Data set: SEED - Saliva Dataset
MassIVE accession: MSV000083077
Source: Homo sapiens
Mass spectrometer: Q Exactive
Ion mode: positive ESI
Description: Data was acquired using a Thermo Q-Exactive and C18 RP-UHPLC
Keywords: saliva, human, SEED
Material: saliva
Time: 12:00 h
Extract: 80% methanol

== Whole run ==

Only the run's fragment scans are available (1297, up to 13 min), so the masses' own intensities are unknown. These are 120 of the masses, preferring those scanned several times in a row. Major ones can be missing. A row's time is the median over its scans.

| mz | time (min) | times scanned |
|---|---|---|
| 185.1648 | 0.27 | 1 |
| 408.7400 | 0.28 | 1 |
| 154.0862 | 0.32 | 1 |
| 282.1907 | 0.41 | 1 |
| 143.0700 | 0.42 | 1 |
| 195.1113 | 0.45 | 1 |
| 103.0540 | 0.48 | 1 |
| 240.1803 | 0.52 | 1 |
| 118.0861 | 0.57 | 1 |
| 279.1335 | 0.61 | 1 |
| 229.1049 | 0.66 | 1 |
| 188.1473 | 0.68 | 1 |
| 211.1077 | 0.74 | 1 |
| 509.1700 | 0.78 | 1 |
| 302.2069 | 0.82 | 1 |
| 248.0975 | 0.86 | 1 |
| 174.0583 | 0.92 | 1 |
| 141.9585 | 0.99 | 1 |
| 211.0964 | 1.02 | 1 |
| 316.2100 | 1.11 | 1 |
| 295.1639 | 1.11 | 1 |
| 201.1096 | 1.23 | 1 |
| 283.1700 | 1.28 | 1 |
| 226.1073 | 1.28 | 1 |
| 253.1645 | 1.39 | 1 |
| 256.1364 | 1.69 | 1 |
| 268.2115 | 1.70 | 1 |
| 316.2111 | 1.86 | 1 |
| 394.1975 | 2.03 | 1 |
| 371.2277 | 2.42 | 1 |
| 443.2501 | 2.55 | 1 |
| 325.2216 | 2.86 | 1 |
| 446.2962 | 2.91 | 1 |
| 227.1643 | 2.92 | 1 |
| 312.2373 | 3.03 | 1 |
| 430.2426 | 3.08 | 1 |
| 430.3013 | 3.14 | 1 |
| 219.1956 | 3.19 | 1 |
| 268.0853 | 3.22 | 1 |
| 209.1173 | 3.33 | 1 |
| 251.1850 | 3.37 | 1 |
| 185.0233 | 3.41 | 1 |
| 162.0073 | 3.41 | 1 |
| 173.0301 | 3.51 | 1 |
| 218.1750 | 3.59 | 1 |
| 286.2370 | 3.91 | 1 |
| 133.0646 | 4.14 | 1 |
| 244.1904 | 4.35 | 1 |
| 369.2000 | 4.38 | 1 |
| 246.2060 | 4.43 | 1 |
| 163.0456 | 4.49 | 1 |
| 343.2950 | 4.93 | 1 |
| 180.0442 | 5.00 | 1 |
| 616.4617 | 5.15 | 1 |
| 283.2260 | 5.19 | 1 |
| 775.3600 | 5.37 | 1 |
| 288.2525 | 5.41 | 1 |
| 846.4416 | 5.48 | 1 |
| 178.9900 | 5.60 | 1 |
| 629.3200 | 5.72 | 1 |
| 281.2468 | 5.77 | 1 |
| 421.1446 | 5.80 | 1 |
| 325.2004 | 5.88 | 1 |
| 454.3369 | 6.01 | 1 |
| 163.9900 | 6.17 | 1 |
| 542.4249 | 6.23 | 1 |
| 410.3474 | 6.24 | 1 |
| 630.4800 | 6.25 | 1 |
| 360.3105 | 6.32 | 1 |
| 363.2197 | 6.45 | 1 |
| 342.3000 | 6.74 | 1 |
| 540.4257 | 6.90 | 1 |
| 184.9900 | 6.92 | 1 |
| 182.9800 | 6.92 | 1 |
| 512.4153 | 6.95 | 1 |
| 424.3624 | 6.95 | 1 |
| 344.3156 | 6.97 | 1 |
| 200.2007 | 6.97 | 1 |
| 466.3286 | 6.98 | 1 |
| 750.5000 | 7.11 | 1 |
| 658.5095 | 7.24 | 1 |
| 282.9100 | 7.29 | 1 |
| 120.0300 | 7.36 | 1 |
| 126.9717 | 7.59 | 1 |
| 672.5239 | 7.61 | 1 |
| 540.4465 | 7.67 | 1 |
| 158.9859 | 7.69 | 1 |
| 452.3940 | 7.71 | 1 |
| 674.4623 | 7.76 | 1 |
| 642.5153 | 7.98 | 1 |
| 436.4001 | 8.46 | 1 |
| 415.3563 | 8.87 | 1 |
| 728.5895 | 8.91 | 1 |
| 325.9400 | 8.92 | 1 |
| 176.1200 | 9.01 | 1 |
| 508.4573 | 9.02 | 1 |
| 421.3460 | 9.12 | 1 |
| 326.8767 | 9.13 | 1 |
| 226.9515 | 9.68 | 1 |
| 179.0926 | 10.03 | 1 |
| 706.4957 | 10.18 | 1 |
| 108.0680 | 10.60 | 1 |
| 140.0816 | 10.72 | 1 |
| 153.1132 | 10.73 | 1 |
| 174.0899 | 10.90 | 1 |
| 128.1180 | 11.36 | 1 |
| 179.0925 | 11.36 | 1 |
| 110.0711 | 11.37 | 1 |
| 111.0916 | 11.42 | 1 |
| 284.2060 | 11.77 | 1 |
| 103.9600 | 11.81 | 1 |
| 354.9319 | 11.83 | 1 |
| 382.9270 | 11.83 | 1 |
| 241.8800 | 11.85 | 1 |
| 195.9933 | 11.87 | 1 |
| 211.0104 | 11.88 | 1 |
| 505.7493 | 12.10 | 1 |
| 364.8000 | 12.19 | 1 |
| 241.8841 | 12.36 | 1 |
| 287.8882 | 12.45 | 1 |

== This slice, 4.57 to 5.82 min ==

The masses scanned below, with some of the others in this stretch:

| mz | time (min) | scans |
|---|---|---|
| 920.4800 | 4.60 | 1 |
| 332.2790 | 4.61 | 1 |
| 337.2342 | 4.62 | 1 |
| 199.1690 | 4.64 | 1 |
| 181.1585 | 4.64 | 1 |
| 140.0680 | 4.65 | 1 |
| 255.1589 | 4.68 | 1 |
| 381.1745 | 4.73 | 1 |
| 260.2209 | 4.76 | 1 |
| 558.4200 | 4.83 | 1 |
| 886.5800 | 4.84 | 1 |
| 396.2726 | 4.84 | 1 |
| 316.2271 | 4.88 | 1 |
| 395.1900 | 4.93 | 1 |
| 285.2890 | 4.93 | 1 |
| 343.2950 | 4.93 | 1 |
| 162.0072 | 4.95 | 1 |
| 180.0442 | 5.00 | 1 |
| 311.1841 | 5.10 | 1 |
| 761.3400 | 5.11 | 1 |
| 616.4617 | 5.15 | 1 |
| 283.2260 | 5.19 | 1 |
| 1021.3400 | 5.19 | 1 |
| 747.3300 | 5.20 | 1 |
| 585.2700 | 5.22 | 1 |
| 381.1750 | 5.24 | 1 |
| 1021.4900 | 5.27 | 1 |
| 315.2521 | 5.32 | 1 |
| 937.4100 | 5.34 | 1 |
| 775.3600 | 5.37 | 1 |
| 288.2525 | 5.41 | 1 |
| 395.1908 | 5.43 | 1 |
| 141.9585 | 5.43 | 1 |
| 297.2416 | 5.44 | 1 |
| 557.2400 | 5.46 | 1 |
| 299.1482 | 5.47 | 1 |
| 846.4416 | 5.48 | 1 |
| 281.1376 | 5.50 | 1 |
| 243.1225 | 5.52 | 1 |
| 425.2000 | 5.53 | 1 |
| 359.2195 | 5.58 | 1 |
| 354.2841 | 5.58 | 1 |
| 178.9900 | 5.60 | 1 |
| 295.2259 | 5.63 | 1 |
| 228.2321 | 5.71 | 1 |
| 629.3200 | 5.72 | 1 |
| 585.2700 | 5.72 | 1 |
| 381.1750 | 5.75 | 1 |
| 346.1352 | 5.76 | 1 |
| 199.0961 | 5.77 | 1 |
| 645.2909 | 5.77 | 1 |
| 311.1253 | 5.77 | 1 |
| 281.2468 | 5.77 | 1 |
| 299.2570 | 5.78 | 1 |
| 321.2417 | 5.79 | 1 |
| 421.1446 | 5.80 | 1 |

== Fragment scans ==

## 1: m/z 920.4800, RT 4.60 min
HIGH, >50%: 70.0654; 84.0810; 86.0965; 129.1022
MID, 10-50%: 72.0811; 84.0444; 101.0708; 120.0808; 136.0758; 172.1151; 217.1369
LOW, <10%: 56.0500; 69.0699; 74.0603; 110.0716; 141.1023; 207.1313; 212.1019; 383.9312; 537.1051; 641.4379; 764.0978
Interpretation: Small ions: 141.1023 C7H13N2O+, 136.0758 C8H10NO+, 129.1022 C6H13N2O+, 120.0808 C8H10N+, 101.0708 C4H9N2O+, 86.0965 C5H12N+, 84.0810 C5H10N+, 84.0444 C4H6NO+, 74.0603 C3H8NO+, 72.0811 C4H10N+, 70.0654 C4H8N+, 69.0699 C5H9+, 56.0500 C3H6N+. Often a marker: 136.0758 (tyrosine immonium), 120.0808 (phenylalanine immonium), 86.0965 (leucine or isoleucine immonium); isomers are possible. No confident formula. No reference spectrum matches.

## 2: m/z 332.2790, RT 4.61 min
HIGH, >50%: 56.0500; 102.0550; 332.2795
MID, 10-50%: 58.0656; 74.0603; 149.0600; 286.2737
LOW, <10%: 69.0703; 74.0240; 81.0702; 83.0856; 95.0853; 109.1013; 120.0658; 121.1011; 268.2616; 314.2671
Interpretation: C18H38NO4+; most likely C18H37NO4 as [M+H]+. No structure assigned. Estimated probability 0.87.
Assigned peaks: 332.2795 C18H38NO4+ (precursor) | 286.2737 C17H36NO2+ (loss of CH2O2) | 120.0658 C4H10NO3+ | 109.1013 C8H13+ | 102.0550 C4H8NO2+ | 95.0853 C7H11+ | 83.0856 C6H11+ | 81.0702 C6H9+ | 74.0603 C3H8NO+ | 74.0240 C2H4NO2+ | 69.0703 C5H9+ | 58.0656 C3H8N+ | 56.0500 C3H6N+

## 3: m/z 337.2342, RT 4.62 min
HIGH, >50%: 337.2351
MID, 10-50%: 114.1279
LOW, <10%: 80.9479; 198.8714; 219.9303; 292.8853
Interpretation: Composition C18H34NaO4+; not identified further. This ion alone may not settle the call.

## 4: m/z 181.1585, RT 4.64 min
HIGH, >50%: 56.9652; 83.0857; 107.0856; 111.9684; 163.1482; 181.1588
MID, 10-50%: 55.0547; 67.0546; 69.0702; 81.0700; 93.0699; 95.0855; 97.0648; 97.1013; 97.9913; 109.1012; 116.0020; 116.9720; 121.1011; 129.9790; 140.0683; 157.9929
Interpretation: Composition C12H21O+; not identified further. Estimated probability 1.00.
Assigned peaks: 181.1588 C12H21O+ (precursor) | 163.1482 C12H19+ (loss of H2O) | 121.1011 C9H13+ (loss of C3H8O) | 109.1012 C8H13+ (loss of C4H8O) | 107.0856 C8H11+ (loss of C4H10O) | 97.1013 C7H13+ (loss of C5H8O) | 97.0648 C6H9O+ (loss of C6H12) | 95.0855 C7H11+ (loss of C5H10O) | 93.0699 C7H9+ (loss of C5H12O) | 83.0857 C6H11+ (loss of C6H10O) | 81.0700 C6H9+ (loss of C6H12O) | 69.0702 C5H9+ (loss of C7H12O) | 67.0546 C5H7+ (loss of C7H14O) | 55.0547 C4H7+ (loss of C8H14O)

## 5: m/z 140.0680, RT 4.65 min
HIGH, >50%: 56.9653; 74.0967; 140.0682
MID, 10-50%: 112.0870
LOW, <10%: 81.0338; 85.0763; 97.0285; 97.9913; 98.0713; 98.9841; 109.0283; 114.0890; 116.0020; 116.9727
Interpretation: No confident formula. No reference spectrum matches.

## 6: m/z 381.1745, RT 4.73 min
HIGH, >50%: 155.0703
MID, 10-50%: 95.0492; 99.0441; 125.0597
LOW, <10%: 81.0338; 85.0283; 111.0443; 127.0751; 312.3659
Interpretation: C16H29O10+; most likely C16H28O10 as [M+H]+. No structure assigned. Estimated probability 0.88.
Assigned peaks: 155.0703 C8H11O3+ | 127.0751 C7H11O2+ | 125.0597 C7H9O2+ | 111.0443 C6H7O2+ | 99.0441 C5H7O2+ | 95.0492 C6H7O+ | 85.0283 C4H5O2+ | 81.0338 C5H5O+

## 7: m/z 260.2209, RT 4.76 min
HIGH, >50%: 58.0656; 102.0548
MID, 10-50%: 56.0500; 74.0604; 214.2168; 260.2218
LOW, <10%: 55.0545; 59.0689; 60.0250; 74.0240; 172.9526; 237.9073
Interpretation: C14H30NO3+; most likely C14H29NO3 as [M+H]+. No structure assigned. Estimated probability 0.99. Class: Carboxylic acids and derivatives.
Assigned peaks: 260.2218 C14H30NO3+ (precursor) | 214.2168 C13H28NO+ (loss of CH2O2) | 102.0548 C4H8NO2+ (loss of C10H22O) | 74.0604 C3H8NO+ (loss of C11H22O2) | 74.0240 C2H4NO2+ (loss of C12H26O) | 58.0656 C3H8N+ | 56.0500 C3H6N+ | 55.0545 C4H7+

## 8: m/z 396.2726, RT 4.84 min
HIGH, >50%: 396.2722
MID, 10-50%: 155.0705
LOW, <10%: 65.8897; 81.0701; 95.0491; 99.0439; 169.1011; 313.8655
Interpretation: Best ion formula, uncertain: C20H39NNaO5+. This ion alone may not settle the call. Estimated probability 0.87.
Assigned peaks: 396.2722 C20H39NNaO5+ (precursor) | 169.1011 C13H13+ | 155.0705 C8H11O3+ | 99.0439 C5H7O2+ | 95.0491 C6H7O+ | 81.0701 C6H9+

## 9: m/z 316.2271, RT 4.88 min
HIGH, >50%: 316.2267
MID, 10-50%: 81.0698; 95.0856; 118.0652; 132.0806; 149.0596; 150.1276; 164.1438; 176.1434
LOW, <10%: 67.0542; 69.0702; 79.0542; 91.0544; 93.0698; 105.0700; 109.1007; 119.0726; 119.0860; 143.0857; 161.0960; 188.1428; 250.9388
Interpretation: Best ion formula, uncertain: C20H30NO2+. Estimated probability 0.85.
Assigned peaks: 316.2267 C20H30NO2+ (precursor) | 188.1428 C13H18N+ (loss of C7H12O2) | 176.1434 C12H18N+ (loss of C8H12O2) | 164.1438 C11H18N+ (loss of C9H12O2) | 161.0960 C11H13O+ (loss of C9H17NO) | 150.1276 C10H16N+ (loss of C10H14O2) | 149.0596 C9H9O2+ (loss of C11H21N) | 143.0857 C11H11+ (loss of C9H19NO2) | 132.0806 C9H10N+ (loss of C11H20O2) | 119.0860 C9H11+ (loss of C11H19NO2) | 119.0726 C8H9N+• | 118.0652 C8H8N+ (loss of C12H22O2) | 109.1007 C8H13+ | 105.0700 C8H9+ | 95.0856 C7H11+ | 93.0698 C7H9+ | 91.0544 C7H7+ | 81.0698 C6H9+ | 79.0542 C6H7+ | 69.0702 C5H9+ | 67.0542 C5H7+

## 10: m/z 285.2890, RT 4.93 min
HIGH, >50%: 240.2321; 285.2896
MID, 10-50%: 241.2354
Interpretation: Likely N-[3-(Dimethylamino)propyl]dodecanamide, CCCCCCCCCCCC(=O)NCCCN(C)C or a close isomer (C17H36N2O, [M+H]+). Estimated probability 0.90. Class: Fatty Acyls.
Assigned peaks: 285.2896 C17H37N2O+ (precursor) | 240.2321 C15H30NO+ (loss of C2H7N)

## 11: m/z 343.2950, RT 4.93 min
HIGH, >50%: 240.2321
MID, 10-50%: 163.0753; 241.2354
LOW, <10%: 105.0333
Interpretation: Composition C19H39N2O3+; not identified further. Estimated probability 1.00. Class: Carboxylic acids and derivatives.
Assigned peaks: 240.2321 C15H30NO+ (loss of C4H9NO2) | 163.0753 C10H11O2+ | 105.0333 C7H5O+

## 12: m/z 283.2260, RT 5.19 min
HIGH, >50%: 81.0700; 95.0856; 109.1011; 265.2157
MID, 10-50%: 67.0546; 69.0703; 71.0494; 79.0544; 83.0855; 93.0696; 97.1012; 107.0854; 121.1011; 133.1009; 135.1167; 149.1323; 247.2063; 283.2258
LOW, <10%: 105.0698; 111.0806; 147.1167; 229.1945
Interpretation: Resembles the [M+H-H2O]+ spectrum of 8-hydroxy-8-(3-octyloxiran-2-yl)octanoic acid (CCCCCCCCC1OC1C(O)CCCCCCC(=O)O, m/z 297.2424); the precursor differs by -CH2. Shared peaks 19, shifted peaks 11. That gives C17H31O3+. The scaffold is a hypothesis.
Assigned peaks: 283.2258 C17H31O3+ (precursor) | 265.2157 C17H29O2+ (loss of H2O) | 247.2063 C17H27O+ (loss of 2 H2O) | 229.1945 C17H25+ (loss of 3 H2O) | 149.1323 C11H17+ (loss of C6H14O3) | 147.1167 C11H15+ | 135.1167 C10H15+ (loss of C7H16O3) | 133.1009 C10H13+ | 121.1011 C9H13+ (loss of C8H18O3) | 111.0806 C7H11O+ (loss of C10H20O2) | 109.1011 C8H13+ (loss of C9H18O3) | 107.0854 C8H11+ (loss of C9H20O3) | 105.0698 C8H9+ | 97.1012 C7H13+ (loss of C10H18O3) | 95.0856 C7H11+ (loss of C10H20O3) | 93.0696 C7H9+ (loss of C10H22O3) | 83.0855 C6H11+ | 81.0700 C6H9+ | 79.0544 C6H7+ | 71.0494 C4H7O+ | 69.0703 C5H9+ | 67.0546 C5H7+

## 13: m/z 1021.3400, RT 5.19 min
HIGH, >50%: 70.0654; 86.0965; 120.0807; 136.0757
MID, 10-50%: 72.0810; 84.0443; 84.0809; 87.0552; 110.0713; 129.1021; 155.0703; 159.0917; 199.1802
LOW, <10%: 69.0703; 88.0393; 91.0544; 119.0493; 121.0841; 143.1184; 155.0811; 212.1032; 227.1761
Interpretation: Small ions: 159.0917 C10H11N2+, 155.0703 C8H11O3+, 136.0757 C8H10NO+, 129.1021 C6H13N2O+, 120.0807 C8H10N+, 110.0713 C5H8N3+, 91.0544 C7H7+, 87.0552 C3H7N2O+, 86.0965 C5H12N+, 84.0809 C5H10N+, 84.0443 C4H6NO+, 72.0810 C4H10N+, 70.0654 C4H8N+, 69.0703 C5H9+. Often a marker: 136.0757 (tyrosine immonium), 120.0807 (phenylalanine immonium), 110.0713 (histidine immonium); isomers are possible. No confident formula. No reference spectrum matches.

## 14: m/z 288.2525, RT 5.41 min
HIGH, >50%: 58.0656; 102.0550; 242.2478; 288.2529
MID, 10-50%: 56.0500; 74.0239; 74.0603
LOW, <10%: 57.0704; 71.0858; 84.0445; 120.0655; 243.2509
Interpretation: C16H34NO3+; most likely C16H33NO3 as [M+H]+. No structure assigned. Estimated probability 0.95. Class: Carboxylic acids and derivatives.
Assigned peaks: 288.2529 C16H34NO3+ (precursor) | 242.2478 C15H32NO+ (loss of CH2O2) | 120.0655 C4H10NO3+ (loss of C12H24) | 102.0550 C4H8NO2+ (loss of C12H26O) | 84.0445 C4H6NO+ | 74.0603 C3H8NO+ | 74.0239 C2H4NO2+ | 71.0858 C5H11+ | 58.0656 C3H8N+ | 57.0704 C4H9+ | 56.0500 C3H6N+

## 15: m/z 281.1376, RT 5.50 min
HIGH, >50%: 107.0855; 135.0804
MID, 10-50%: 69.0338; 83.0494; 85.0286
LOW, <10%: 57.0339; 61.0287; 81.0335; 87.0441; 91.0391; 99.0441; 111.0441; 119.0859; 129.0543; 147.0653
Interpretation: Composition C15H21O5+; not identified further. Estimated probability 1.00.
Assigned peaks: 147.0653 C6H11O4+ (loss of C9H10O) | 135.0804 C9H11O+ (loss of C6H10O4) | 129.0543 C6H9O3+ (loss of C9H12O2) | 119.0859 C9H11+ (loss of C6H10O5) | 111.0441 C6H7O2+ (loss of C9H14O3) | 107.0855 C8H11+ (loss of C7H10O5) | 99.0441 C5H7O2+ (loss of C10H14O3) | 91.0391 C3H7O3+ (loss of C12H14O2) | 85.0286 C4H5O2+ (loss of C11H16O3) | 83.0494 C5H7O+ (loss of C10H14O4) | 81.0335 C5H5O+ | 69.0338 C4H5O+ | 61.0287 C2H5O2+ | 57.0339 C3H5O+
Structure candidates for C15H22O6 [M+H-H2O]+, most likely first: 27% Cc1ccc(C2OC(CO)C(O)C(C(O)CO)O2)cc1C | 9% Cc1ccc(C2OCC(O)C(C(O)C(O)CO)O2)cc1C | 7% Cc1ccc(C2OCC(O)C(C(O)C(O)CO)O2)c(C)c1 | 57% not listed

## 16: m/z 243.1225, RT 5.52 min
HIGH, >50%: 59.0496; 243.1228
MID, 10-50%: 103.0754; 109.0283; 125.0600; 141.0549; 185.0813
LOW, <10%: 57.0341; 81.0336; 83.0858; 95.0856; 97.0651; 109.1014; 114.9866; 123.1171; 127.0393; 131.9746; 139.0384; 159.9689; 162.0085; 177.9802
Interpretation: Composition C12H19O5+; not identified further. Estimated probability 0.99.
Assigned peaks: 243.1228 C12H19O5+ (precursor) | 185.0813 C9H13O4+ (loss of C3H6O) | 141.0549 C7H9O3+ (loss of C5H10O2) | 127.0393 C6H7O3+ (loss of C6H12O2) | 125.0600 C7H9O2+ (loss of C5H10O3) | 123.1171 C9H15+ (loss of C3H4O5) | 109.1014 C8H13+ (loss of C4H6O5) | 109.0283 C6H5O2+ (loss of C6H14O3) | 103.0754 C5H11O2+ (loss of C7H8O3) | 97.0651 C6H9O+ (loss of C6H10O4) | 95.0856 C7H11+ (loss of C5H8O5) | 81.0336 C5H5O+ (loss of C7H14O4) | 59.0496 C3H7O+ (loss of C9H12O4) | 57.0341 C3H5O+ (loss of C9H14O4)

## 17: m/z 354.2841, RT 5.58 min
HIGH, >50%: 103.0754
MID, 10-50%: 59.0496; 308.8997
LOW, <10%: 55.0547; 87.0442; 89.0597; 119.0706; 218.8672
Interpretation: C17H40NO6+; most likely C17H36O6 as [M+NH4]+. No structure assigned. Estimated probability 0.91. Class: Organooxygen compounds.
Assigned peaks: 119.0706 C5H11O3+ | 103.0754 C5H11O2+ | 89.0597 C4H9O2+ | 87.0442 C4H7O2+ | 59.0496 C3H7O+
Structure candidates for C17H36O6 [M+NH4]+, most likely first: 42% CCCCOCCOCCOCOCCOCCOCCCC | 58% not listed

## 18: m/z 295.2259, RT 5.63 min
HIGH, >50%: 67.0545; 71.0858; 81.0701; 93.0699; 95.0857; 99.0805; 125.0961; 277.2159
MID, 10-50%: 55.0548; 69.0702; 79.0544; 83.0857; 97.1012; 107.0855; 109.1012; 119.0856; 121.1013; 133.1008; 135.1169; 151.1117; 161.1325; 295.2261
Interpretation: C18H31O3+; most likely C18H30O3 as [M+H]+. No structure assigned. Estimated probability 0.97. Class: Fatty Acyls.
Assigned peaks: 295.2261 C18H31O3+ (precursor) | 277.2159 C18H29O2+ (loss of H2O) | 161.1325 C12H17+ (loss of C6H14O3) | 151.1117 C10H15O+ (loss of C8H16O2) | 135.1169 C10H15+ (loss of C8H16O3) | 133.1008 C10H13+ (loss of C8H18O3) | 125.0961 C8H13O+ (loss of C10H18O2) | 121.1013 C9H13+ (loss of C9H18O3) | 119.0856 C9H11+ (loss of C9H20O3) | 109.1012 C8H13+ (loss of C10H18O3) | 107.0855 C8H11+ (loss of C10H20O3) | 99.0805 C6H11O+ (loss of C12H20O2) | 97.1012 C7H13+ (loss of C11H18O3) | 95.0857 C7H11+ | 93.0699 C7H9+ | 83.0857 C6H11+ | 81.0701 C6H9+ | 79.0544 C6H7+ | 71.0858 C5H11+ | 69.0702 C5H9+ | 67.0545 C5H7+ | 55.0548 C4H7+

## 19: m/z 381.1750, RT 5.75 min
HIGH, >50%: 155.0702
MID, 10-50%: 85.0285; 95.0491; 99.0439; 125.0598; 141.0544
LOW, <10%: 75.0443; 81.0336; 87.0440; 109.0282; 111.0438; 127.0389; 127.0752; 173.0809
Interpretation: Composition C16H29O10+; not identified further. Estimated probability 0.98.
Assigned peaks: 173.0809 C8H13O4+ | 155.0702 C8H11O3+ | 141.0544 C7H9O3+ | 127.0752 C7H11O2+ | 125.0598 C7H9O2+ | 109.0282 C6H5O2+ | 99.0439 C5H7O2+ | 95.0491 C6H7O+ | 85.0285 C4H5O2+ | 81.0336 C5H5O+ | 75.0443 C3H7O2+

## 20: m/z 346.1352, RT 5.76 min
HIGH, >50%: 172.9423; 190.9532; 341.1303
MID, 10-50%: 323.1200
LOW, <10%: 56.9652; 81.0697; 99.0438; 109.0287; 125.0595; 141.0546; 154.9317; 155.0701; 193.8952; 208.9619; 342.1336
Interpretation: Small ions: 155.0701 C8H11O3+, 141.0546 C7H9O3+, 109.0287 C6H5O2+. No confident formula. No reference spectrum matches.

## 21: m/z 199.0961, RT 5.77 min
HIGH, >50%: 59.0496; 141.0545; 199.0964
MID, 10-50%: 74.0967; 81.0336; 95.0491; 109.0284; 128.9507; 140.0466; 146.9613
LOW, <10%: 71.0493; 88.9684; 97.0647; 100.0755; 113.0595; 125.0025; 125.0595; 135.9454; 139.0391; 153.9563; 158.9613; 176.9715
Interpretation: Composition C10H15O4+; not identified further. Estimated probability 0.99.
Assigned peaks: 199.0964 C10H15O4+ (precursor) | 141.0545 C7H9O3+ (loss of C3H6O) | 140.0466 C7H8O3+• | 125.0595 C7H9O2+ (loss of C3H6O2) | 113.0595 C6H9O2+ (loss of C4H6O2) | 109.0284 C6H5O2+ (loss of C4H10O2) | 97.0647 C6H9O+ (loss of C4H6O3) | 95.0491 C6H7O+ (loss of C4H8O3) | 81.0336 C5H5O+ (loss of C5H10O3) | 59.0496 C3H7O+ (loss of C7H8O3)

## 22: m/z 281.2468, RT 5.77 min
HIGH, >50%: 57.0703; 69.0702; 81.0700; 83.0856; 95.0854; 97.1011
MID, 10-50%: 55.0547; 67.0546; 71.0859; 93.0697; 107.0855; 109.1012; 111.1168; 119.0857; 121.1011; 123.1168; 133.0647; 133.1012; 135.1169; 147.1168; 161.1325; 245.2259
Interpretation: Composition C18H33O2+; not identified further. Estimated probability 1.00. Class: Fatty Acyls.
Assigned peaks: 245.2259 C18H29+ (loss of 2 H2O) | 147.1168 C11H15+ | 135.1169 C10H15+ (loss of C8H18O2) | 133.1012 C10H13+ | 123.1168 C9H15+ (loss of C9H18O2) | 121.1011 C9H13+ (loss of C9H20O2) | 119.0857 C9H11+ | 111.1168 C8H15+ (loss of C10H18O2) | 109.1012 C8H13+ (loss of C10H20O2) | 107.0855 C8H11+ (loss of C10H22O2) | 97.1011 C7H13+ (loss of C11H20O2) | 95.0854 C7H11+ (loss of C11H22O2) | 93.0697 C7H9+ (loss of C11H24O2) | 83.0856 C6H11+ (loss of C12H22O2) | 81.0700 C6H9+ | 71.0859 C5H11+ | 69.0702 C5H9+ | 67.0546 C5H7+ | 57.0703 C4H9+ | 55.0547 C4H7+

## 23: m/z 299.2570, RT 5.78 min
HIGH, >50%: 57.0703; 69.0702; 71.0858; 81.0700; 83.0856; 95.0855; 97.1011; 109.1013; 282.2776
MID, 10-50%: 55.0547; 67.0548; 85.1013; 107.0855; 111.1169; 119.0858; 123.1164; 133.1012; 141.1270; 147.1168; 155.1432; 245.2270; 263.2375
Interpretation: Composition C18H35O3+; not identified further. Estimated probability 1.00.
Assigned peaks: 263.2375 C18H31O+ (loss of 2 H2O) | 245.2270 C18H29+ (loss of 3 H2O) | 155.1432 C10H19O+ (loss of C8H16O2) | 147.1168 C11H15+ | 141.1270 C9H17O+ (loss of C9H18O2) | 133.1012 C10H13+ | 123.1164 C9H15+ (loss of C9H20O3) | 119.0858 C9H11+ | 111.1169 C8H15+ (loss of C10H20O3) | 109.1013 C8H13+ (loss of C10H22O3) | 107.0855 C8H11+ | 97.1011 C7H13+ | 95.0855 C7H11+ | 85.1013 C6H13+ | 83.0856 C6H11+ | 81.0700 C6H9+ | 71.0858 C5H11+ | 69.0702 C5H9+ | 67.0548 C5H7+ | 57.0703 C4H9+ | 55.0547 C4H7+

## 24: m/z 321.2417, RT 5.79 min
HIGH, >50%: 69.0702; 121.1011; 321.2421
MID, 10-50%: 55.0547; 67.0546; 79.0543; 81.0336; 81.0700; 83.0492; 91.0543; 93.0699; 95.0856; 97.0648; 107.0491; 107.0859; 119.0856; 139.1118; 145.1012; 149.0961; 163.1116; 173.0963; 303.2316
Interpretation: Composition C20H33O3+; not identified further. Estimated probability 0.99.
Assigned peaks: 321.2421 C20H33O3+ (precursor) | 303.2316 C20H31O2+ (loss of H2O) | 173.0963 C12H13O+ | 163.1116 C11H15O+ (loss of C9H18O2) | 149.0961 C10H13O+ (loss of C10H20O2) | 145.1012 C11H13+ (loss of C9H20O3) | 139.1118 C9H15O+ (loss of C11H18O2) | 121.1011 C9H13+ | 119.0856 C9H11+ | 107.0859 C8H11+ | 107.0491 C7H7O+ | 97.0648 C6H9O+ | 95.0856 C7H11+ | 93.0699 C7H9+ | 91.0543 C7H7+ | 83.0492 C5H7O+ | 81.0700 C6H9+ | 81.0336 C5H5O+ | 79.0543 C6H7+ | 69.0702 C5H9+ | 67.0546 C5H7+ | 55.0547 C4H7+

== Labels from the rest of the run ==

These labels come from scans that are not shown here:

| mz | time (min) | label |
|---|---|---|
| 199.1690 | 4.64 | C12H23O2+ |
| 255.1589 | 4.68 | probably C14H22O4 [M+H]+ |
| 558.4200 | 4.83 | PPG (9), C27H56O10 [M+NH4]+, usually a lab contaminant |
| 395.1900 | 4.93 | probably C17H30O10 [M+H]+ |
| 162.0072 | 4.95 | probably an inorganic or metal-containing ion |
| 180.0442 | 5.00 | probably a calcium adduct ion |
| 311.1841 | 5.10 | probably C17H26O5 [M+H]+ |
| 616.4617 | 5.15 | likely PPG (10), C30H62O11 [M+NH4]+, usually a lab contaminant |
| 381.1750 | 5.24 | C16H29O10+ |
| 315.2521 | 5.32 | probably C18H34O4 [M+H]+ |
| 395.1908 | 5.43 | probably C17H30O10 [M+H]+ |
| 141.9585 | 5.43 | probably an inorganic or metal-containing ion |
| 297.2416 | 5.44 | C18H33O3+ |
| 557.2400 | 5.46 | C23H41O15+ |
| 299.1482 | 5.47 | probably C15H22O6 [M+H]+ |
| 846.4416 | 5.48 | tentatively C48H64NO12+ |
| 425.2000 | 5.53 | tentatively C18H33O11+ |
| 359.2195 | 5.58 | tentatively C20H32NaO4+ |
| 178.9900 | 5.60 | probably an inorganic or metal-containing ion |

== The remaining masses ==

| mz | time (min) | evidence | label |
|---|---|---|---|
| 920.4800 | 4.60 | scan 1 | not assigned |
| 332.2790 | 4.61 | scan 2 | probably C18H37NO4 [M+H]+ |
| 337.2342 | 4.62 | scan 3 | probably C18H34NaO4+ |
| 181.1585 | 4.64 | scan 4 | C12H21O+ |
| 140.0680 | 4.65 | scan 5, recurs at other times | not assigned (perhaps background, or a peak's tail) |
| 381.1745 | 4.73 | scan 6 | probably C16H28O10 [M+H]+ |
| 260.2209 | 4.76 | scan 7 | probably C14H29NO3 [M+H]+ |
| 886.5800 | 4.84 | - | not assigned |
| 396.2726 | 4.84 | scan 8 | tentatively C20H39NNaO5+ |
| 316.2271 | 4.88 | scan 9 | tentatively C20H30NO2+ |
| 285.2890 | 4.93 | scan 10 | likely N-[3-(Dimethylamino)propyl]dodecanamide or an isomer, C17H36N2O [M+H]+, usually a lab contaminant |
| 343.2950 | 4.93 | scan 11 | C19H39N2O3+ |
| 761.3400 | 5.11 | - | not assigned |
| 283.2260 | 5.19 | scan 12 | C17H31O3+ |
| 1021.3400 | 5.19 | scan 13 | not assigned |
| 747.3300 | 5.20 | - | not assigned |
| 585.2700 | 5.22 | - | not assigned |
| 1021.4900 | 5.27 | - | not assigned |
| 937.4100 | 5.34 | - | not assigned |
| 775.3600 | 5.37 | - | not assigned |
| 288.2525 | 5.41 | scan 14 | probably C16H33NO3 [M+H]+ |
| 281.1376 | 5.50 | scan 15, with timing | probably [M+H-H2O]+ of the molecule that gives 299.1482 (C15H22O6) |
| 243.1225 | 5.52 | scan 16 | C12H19O5+ |
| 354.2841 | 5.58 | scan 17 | probably C17H36O6 [M+NH4]+ |
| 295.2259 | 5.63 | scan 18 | probably C18H30O3 [M+H]+ |
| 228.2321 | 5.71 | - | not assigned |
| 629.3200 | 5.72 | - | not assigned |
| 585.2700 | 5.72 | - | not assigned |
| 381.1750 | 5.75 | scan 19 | C16H29O10+ |
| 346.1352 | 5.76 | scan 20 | not assigned |
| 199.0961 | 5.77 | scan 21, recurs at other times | C10H15O4+ (perhaps background, or a peak's tail) |
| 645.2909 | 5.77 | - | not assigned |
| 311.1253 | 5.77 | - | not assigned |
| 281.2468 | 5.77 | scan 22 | C18H33O2+ |
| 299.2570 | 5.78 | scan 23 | C18H35O3+ |
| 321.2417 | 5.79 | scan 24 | C20H33O3+ |
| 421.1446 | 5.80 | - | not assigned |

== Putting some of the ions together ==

- At 5.47 min, 2 masses probably come from one molecule, C15H22O6: 299.1482 [M+H]+ and 281.1376 [M+H-H2O]+.